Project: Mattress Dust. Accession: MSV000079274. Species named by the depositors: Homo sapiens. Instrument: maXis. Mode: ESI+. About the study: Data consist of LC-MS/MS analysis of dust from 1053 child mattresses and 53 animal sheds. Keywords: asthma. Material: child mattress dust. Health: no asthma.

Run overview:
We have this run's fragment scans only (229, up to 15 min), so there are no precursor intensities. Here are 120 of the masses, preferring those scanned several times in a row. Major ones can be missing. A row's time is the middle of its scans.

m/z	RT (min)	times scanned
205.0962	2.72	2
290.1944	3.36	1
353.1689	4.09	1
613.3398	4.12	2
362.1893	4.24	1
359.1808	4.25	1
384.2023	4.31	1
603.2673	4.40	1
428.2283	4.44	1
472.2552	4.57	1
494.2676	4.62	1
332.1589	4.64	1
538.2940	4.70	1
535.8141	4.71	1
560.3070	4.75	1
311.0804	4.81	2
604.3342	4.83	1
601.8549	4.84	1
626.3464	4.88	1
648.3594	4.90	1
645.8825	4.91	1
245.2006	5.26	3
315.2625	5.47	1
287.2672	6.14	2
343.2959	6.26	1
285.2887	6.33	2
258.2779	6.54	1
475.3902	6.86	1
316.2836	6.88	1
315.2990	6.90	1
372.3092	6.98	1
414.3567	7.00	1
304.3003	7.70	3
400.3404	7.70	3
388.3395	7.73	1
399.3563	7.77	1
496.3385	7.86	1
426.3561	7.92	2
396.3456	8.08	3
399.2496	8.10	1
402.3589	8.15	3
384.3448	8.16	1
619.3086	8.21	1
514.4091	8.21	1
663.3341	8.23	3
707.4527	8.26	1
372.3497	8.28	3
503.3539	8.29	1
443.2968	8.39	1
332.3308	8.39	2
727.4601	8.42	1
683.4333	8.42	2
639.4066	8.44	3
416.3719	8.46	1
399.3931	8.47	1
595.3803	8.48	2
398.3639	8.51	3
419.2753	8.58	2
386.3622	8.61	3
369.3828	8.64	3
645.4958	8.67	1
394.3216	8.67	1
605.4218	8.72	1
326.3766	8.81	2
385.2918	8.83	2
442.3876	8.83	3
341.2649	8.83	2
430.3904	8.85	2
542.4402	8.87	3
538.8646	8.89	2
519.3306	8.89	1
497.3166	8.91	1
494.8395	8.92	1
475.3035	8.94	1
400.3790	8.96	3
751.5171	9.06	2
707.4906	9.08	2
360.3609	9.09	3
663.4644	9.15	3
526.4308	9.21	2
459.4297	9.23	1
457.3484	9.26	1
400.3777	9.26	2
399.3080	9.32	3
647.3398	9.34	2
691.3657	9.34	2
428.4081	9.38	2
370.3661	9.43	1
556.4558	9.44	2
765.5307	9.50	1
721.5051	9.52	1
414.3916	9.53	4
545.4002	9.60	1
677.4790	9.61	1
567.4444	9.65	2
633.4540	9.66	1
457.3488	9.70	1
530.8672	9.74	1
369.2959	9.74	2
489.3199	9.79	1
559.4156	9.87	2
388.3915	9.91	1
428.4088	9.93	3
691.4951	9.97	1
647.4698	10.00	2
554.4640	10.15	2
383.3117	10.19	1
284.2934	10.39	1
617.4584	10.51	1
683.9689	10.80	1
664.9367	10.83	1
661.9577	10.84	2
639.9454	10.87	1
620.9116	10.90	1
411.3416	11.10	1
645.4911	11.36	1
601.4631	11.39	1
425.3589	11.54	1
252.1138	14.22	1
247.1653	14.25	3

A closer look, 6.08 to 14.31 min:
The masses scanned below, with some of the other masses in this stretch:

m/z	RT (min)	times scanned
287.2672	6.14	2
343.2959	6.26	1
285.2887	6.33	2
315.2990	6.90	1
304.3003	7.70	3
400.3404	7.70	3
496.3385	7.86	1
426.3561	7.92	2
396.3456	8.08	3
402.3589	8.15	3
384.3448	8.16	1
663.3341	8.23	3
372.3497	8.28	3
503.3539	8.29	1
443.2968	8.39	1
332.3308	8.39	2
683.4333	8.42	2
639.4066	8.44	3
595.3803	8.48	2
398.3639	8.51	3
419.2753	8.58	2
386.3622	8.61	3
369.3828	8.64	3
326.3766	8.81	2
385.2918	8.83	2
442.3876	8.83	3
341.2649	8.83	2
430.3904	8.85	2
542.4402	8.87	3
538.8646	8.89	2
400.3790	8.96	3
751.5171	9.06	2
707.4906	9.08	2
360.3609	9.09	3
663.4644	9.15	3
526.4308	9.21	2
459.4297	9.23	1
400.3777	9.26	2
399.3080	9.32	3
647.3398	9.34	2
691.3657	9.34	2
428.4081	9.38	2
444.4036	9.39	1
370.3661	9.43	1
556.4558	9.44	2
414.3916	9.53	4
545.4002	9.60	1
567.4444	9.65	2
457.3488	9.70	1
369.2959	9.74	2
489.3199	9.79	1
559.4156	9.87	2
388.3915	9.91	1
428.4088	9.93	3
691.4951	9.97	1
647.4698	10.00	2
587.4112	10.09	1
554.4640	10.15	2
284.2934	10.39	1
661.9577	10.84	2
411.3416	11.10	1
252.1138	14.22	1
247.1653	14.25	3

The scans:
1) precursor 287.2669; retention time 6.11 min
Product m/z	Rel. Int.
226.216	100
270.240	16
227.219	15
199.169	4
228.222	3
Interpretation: Likely formula C16H34N2O2 ([M+H]+, ion C16H35N2O2+).
Chance of each structure for C16H34N2O2 [M+H]+:
- N-[2-(2-hydroxyethylamino)ethyl]dodecanamide, CCCCCCCCCCCC(=O)NCCNCCO, p=0.47
- N-(2-aminoethyl)-N-(2-hydroxyethyl)dodecanamide, CCCCCCCCCCCC(=O)N(CCN)CCO, p=0.05
- other, p=0.48
Peak formulas, by exact mass:
- 270.240 C16H32NO2+ (loss of NH3)
- 226.216 C14H28NO+ (loss of C2H7NO)

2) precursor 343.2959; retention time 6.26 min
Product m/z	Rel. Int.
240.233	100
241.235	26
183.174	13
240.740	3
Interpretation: Ion formula C19H39N2O3+; adduct and structure open. Class: Carboxylic acids and derivatives.
Peak formulas, by exact mass:
- 240.233 C15H30NO+
- 183.174 C12H23O+

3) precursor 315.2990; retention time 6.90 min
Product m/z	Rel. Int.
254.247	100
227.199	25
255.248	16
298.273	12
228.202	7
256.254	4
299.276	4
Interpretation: Likely formula C18H38N2O2 ([M+H]+, ion C18H39N2O2+).
Peak formulas, by exact mass:
- 298.273 C18H36NO2+ (loss of NH3)
- 254.247 C16H32NO+ (loss of C2H7NO)
- 227.199 C14H27O2+ (loss of C4H12N2)

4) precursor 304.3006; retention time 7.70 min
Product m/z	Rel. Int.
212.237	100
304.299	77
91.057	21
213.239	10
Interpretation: Benzododecinium, CCCCCCCCCCCC[N+](C)(C)Cc1ccccc1 or a close isomer (C21H38N, [M]+). Class: Benzene and substituted derivatives.
Peak formulas, by exact mass:
- 304.299 precursor
- 212.237 C14H30N+ (loss of C7H8)

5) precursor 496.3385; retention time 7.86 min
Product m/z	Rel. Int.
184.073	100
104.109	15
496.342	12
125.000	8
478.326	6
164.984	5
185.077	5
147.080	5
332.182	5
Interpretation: Ion formula C24H51NO7P+; adduct and structure open. Class: Glycerophospholipids.
Peak formulas, by exact mass:
- 496.342 precursor
- 478.326 C24H49NO6P+ (loss of H2O)
- 332.182 C12H31NO7P+
- 184.073 C5H15NO4P+
- 147.080 C10H11O+
- 125.000 C2H6O4P+

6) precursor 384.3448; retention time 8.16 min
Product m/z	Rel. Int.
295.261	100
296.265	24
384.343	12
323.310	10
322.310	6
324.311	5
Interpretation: Ion formula C23H46NO3+; adduct and structure open.
Peak formulas, by exact mass:
- 384.343 precursor
- 322.310 C21H40NO+ (loss of C2H6O2)
- 295.261 C19H35O2+ (loss of C4H11NO)

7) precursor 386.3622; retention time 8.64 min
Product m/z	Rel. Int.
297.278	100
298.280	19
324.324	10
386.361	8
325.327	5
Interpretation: Ion formula C23H48NO3+; adduct and structure open. Class: Fatty Acyls.
Peak formulas, by exact mass:
- 386.361 precursor
- 324.324 C21H42NO+ (loss of C2H6O2)
- 297.278 C19H37O2+ (loss of C4H11NO)

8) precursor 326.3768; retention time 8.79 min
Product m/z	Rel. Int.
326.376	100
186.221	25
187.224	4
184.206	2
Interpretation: Didecyl-dimethylammonium, CCCCCCCCCC[N+](C)(C)CCCCCCCCCC or a close isomer (C22H48N, [M]+).
Peak formulas, by exact mass:
- 326.376 precursor
- 186.221 C12H28N+
- 184.206 C12H26N+

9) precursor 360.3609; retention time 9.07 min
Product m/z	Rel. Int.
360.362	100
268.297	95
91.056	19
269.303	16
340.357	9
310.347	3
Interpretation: Cetalkonium, CCCCCCCCCCCCCCCC[N+](C)(C)Cc1ccccc1 or a close isomer (C25H46N, [M]+).
Peak formulas, by exact mass:
- 360.362 precursor
- 268.297 C18H38N+ (loss of C7H8)
- 91.056 C7H7+

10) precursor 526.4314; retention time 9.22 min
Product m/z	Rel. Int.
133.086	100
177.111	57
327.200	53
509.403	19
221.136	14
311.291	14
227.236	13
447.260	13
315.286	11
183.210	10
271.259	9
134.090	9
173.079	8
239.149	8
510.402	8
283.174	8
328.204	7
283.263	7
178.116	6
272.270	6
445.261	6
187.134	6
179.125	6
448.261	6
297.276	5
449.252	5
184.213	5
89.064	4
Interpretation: Likely formula C27H56O8 ([M+NH4]+, ion C27H60NO8+). Class: Organooxygen compounds.
Chance of each structure for C27H56O8 [M+NH4]+:
- CCCCCCCCCCCCCOCCOCCOCCOCCOCCOCCOCCO, p=0.23
- CC(C)CCCCCCCCCCOCCOCCOCCOCCOCCOCCOCCO, p=0.15
- other, p=0.62
Peak formulas, by exact mass:
- 510.402 C26H56NO8+ (loss of CH4)
- 509.403 C27H57O8+ (loss of NH3)
- 327.200 C14H31O8+
- 283.263 C18H35O2+
- 283.174 C12H27O7+
- 239.149 C10H23O6+
- 227.236 C15H31O+
- 187.134 C10H19O3+
- 183.210 C13H27+
- 173.079 C8H13O4+

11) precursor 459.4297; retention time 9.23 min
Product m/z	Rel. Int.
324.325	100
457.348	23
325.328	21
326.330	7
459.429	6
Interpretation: Ion formula C30H55N2O+; adduct and structure open. Class: Benzene and substituted derivatives.
Chance of each structure for C30H55N2O [M]+:
- benzyl-dimethyl-[3-(octadecanoylamino)propyl]azanium, CCCCCCCCCCCCCCCCCC(=O)NCCC[N+](C)(C)Cc1ccccc1, p=0.13
- CC(C)CCCCCCCCCCCCCCC(=O)NCCC[N+](C)(C)Cc1ccccc1, p=0.04
- other, p=0.83
Peak formulas, by exact mass:
- 459.429 precursor
- 324.325 C21H42NO+

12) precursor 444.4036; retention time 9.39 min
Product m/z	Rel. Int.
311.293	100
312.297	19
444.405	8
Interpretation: Tentative composition C26H54NO4+.
Chance of each structure for C26H54NO4 [M]+:
- CCCCCCCCCCCCCCCCCC(=O)OCC[N+](C)(C)CCOCCO (in silico), p=0.11
- other, p=0.89
Peak formulas, by exact mass:
- 444.405 precursor
- 311.293 C20H39O2+

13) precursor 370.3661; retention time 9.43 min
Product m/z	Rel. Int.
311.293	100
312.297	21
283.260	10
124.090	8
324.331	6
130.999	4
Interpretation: [M]+ of C23H48NO2; probably Choline stearate, CCCCCCCCCCCCCCCCCC(=O)OCC[N+](C)(C)C or a near isomer. Class: Organonitrogen compounds.
Peak formulas, by exact mass:
- 311.293 C20H39O2+ (loss of C3H9N)
- 283.260 C18H35O2+ (loss of C5H13N)

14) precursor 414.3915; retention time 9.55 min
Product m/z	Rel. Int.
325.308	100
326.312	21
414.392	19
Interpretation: Likely formula C25H52NO3 ([M]+, ion C25H52NO3+).
Chance of each structure for C25H52NO3 [M]+:
- CCCCCCCCCCCCCCCCCC(=O)OCCC[N+](C)(C)CCO (in silico), p=0.11
- other, p=0.89
Peak formulas, by exact mass:
- 414.392 precursor
- 325.308 C21H41O2+ (loss of C4H11NO)

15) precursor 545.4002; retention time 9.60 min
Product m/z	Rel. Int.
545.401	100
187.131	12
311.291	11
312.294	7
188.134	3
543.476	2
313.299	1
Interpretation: [M+Na]+ of C28H58O8; a weak lead is CCCCCCCCCCCCCCOCCOCCOCCOCCOCCOCCOCCO or something close to it. A better scan would help confirm this.
Peak formulas, by exact mass:
- 545.401 precursor
- 311.291 C20H39O2+
- 187.131 C10H19O3+

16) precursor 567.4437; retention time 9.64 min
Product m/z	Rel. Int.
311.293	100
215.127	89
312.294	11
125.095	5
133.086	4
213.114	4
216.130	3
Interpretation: Tentative composition C30H63O9+. A better scan would help confirm this.
Chance of each structure for C30H62O9 [M+H]+:
- CCCCCCCCCCCCCCOCCOCCOCCOCCOCCOCCOCCOCCO, p=0.22
- other, p=0.78
Peak formulas, by exact mass:
- 311.293 C20H39O2+
- 215.127 C11H19O4+
- 125.095 C8H13O+

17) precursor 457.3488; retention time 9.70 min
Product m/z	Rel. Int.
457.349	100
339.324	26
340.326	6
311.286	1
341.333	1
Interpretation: Likely formula C24H50O6 ([M+Na]+, ion C24H50NaO6+). Class: Organooxygen compounds. Another ion of the same compound would help confirm this.
Peak formulas, by exact mass:
- 457.349 precursor
- 339.324 C22H43O2+

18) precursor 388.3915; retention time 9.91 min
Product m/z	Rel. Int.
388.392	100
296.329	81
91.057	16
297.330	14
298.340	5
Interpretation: [M]+ of C27H50N; probably N-Benzyldimethylstearyl ammonium, CCCCCCCCCCCCCCCCCC[N+](C)(C)Cc1ccccc1 or a near isomer. Class: Benzene and substituted derivatives. A better scan would help confirm this.
Peak formulas, by exact mass:
- 388.392 precursor
- 296.329 C20H42N+ (loss of C7H8)

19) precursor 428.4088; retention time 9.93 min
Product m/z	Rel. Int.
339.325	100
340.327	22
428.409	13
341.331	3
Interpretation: Likely formula C26H54NO3 ([M]+, ion C26H54NO3+).
Chance of each structure for C26H54NO3 [M]+:
- CCCCCCCCCCCCCCCCCCCC(=O)OCC[N+](C)(C)CCO (in silico), p=0.17
- other, p=0.83
Peak formulas, by exact mass:
- 428.409 precursor
- 339.325 C22H43O2+ (loss of C4H11NO)

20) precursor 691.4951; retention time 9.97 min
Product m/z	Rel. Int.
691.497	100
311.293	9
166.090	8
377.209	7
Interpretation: Likely formula C35H72O11 ([M+Na]+, ion C35H72NaO11+). A better scan would help confirm this.
Chance of each structure for C35H72O11 [M+Na]+:
- CCCCCCCCCCCCCCCOCCOCCOCCOCCOCCOCCOCCOCCOCCOCCO, p=0.32
- CCCCCCCCCCCCCOCCOCCOCCOCCOCCOCCOCCOCCOCCOCCOCC, p=0.06
- CCCCCCCCCCCCOCC(C)OCC(C)OCC(C)OCCOCCOCCOCCOCCOCCOCCO, p=0.03
- other, p=0.59
Peak formulas, by exact mass:
- 691.497 precursor
- 311.293 C20H39O2+

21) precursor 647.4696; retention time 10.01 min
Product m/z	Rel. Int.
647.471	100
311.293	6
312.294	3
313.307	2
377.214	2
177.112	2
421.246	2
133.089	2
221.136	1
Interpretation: Likely formula C33H68O10 ([M+Na]+, ion C33H68NaO10+). A better scan would help confirm this.
Chance of each structure for C33H68O10 [M+Na]+:
- CCCCCCCCCCCCCCCOCCOCCOCCOCCOCCOCCOCCOCCOCCO, p=0.17
- CCCCCCCCCCCCOCC(C)OCC(C)OCC(C)OCCOCCOCCOCCOCCOCCO, p=0.07
- CCCCCCCCCCCCCOCCOCCOCCOCCOCCOCCOCCOCCOCCOCC, p=0.06
- other, p=0.70
Peak formulas, by exact mass:
- 647.471 precursor
- 377.214 C16H34NaO8+
- 313.307 C20H41O2+
- 311.293 C20H39O2+
- 221.136 C10H21O5+
- 177.112 C8H17O4+

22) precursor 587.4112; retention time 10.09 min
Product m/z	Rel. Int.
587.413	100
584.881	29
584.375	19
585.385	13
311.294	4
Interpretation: Ion formula C30H60NaO9+; adduct and structure open. Another ion of the same compound would help confirm this.

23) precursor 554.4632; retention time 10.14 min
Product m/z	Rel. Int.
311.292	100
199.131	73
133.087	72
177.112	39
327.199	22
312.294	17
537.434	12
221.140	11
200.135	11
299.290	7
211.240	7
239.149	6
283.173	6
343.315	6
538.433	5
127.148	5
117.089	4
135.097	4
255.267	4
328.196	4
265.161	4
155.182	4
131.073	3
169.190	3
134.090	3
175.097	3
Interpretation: Likely formula C29H60O8 ([M+NH4]+, ion C29H64NO8+). A better scan would help confirm this.
Chance of each structure for C29H60O8 [M+NH4]+:
- CCCCCCCCCCCCCCCOCCOCCOCCOCCOCCOCCOCCO, p=0.49
- other, p=0.51
Peak formulas, by exact mass:
- 538.433 C28H60NO8+ (loss of CH4)
- 537.434 C29H61O8+ (loss of NH3)
- 328.196 C13H30NO8+
- 327.199 C14H31O8+
- 283.173 C12H27O7+
- 255.267 C17H35O+
- 239.149 C10H23O6+
- 211.240 C15H31+
- 199.131 C11H19O3+
- 127.148 C9H19+
- 117.089 C6H13O2+

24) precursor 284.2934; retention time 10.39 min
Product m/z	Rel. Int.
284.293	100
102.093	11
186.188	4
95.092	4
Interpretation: Tentative composition C18H38NO+.

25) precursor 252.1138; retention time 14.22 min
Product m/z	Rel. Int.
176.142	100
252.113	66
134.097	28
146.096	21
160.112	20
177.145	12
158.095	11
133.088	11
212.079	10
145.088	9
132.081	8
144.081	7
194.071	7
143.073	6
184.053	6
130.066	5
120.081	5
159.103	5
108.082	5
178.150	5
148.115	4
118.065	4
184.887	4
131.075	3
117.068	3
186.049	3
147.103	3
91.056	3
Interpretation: Tentative formulas, best first: C14H19ClNO+, score 0.33.

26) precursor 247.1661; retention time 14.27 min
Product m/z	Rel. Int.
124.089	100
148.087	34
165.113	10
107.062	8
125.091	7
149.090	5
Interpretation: Tentative composition C12H19N6+.
Peak formulas, by exact mass:
- 165.113 C8H13N4+ (loss of C4H6N2)
- 148.087 C8H10N3+ (loss of C4H9N3)
- 124.089 C6H10N3+
- 107.062 C6H7N2+

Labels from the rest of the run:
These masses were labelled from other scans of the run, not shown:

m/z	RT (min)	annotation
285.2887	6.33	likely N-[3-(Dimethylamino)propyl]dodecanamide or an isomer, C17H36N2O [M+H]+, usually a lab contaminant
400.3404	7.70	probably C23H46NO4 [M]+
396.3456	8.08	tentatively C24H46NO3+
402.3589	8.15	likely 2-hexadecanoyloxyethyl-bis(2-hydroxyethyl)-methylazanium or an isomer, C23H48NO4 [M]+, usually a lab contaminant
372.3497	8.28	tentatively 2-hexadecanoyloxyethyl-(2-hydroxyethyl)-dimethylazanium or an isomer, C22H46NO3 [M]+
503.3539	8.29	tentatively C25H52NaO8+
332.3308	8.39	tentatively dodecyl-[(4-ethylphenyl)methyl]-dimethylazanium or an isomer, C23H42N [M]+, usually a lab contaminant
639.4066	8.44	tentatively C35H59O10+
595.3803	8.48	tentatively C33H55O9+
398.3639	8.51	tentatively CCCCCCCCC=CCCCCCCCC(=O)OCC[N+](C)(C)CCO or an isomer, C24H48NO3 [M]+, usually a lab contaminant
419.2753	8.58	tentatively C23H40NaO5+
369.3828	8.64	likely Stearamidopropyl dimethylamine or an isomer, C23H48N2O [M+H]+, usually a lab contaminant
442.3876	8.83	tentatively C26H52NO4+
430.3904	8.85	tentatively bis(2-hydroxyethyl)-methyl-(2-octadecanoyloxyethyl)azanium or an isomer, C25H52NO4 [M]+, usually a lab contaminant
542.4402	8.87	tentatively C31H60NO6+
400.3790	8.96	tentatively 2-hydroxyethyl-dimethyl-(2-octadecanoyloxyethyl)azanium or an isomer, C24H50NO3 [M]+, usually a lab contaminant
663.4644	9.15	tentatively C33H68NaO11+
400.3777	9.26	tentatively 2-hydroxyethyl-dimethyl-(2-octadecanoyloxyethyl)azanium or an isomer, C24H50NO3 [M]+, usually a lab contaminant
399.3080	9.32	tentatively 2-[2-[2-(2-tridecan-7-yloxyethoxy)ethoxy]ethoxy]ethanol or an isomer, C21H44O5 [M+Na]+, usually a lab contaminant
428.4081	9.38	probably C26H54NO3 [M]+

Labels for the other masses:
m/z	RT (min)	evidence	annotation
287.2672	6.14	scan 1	probably C16H34N2O2 [M+H]+
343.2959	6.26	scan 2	C19H39N2O3+
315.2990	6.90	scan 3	probably C18H38N2O2 [M+H]+
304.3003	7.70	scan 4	Benzododecinium or an isomer, C21H38N [M]+, usually a lab contaminant
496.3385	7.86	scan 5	C24H51NO7P+
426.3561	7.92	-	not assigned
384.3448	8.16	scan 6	C23H46NO3+
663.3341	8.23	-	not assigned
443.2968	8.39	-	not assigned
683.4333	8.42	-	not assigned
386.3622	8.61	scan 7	C23H48NO3+
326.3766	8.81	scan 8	Didecyl-dimethylammonium or an isomer, C22H48N [M]+, usually a lab contaminant
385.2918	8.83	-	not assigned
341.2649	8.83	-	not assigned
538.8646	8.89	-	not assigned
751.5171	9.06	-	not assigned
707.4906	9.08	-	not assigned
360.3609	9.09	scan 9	Cetalkonium or an isomer, C25H46N [M]+, usually a lab contaminant
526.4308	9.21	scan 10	probably C27H56O8 [M+NH4]+
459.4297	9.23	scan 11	C30H55N2O+
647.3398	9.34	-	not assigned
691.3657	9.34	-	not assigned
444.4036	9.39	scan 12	tentatively C26H54NO4+
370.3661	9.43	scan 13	likely Choline stearate or an isomer, C23H48NO2 [M]+
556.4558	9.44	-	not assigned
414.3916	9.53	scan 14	probably C25H52NO3 [M]+
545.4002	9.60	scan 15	tentatively CCCCCCCCCCCCCCOCCOCCOCCOCCOCCOCCOCCO or an isomer, C28H58O8 [M+Na]+, usually a lab contaminant
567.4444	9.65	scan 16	tentatively C30H63O9+
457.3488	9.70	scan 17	probably C24H50O6 [M+Na]+
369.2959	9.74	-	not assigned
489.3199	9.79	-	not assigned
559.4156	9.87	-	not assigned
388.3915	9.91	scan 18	likely N-Benzyldimethylstearyl ammonium or an isomer, C27H50N [M]+, usually a lab contaminant
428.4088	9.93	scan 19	probably C26H54NO3 [M]+
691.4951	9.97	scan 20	probably C35H72O11 [M+Na]+
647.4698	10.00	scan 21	probably C33H68O10 [M+Na]+
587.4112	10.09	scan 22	probably C30H60NaO9+
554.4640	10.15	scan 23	probably C29H60O8 [M+NH4]+
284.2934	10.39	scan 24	tentatively C18H38NO+
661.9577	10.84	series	probably an ethoxylated polymer, in a series with steps of C2H4O
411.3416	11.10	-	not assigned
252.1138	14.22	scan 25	not assigned
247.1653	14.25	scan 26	tentatively C12H19N6+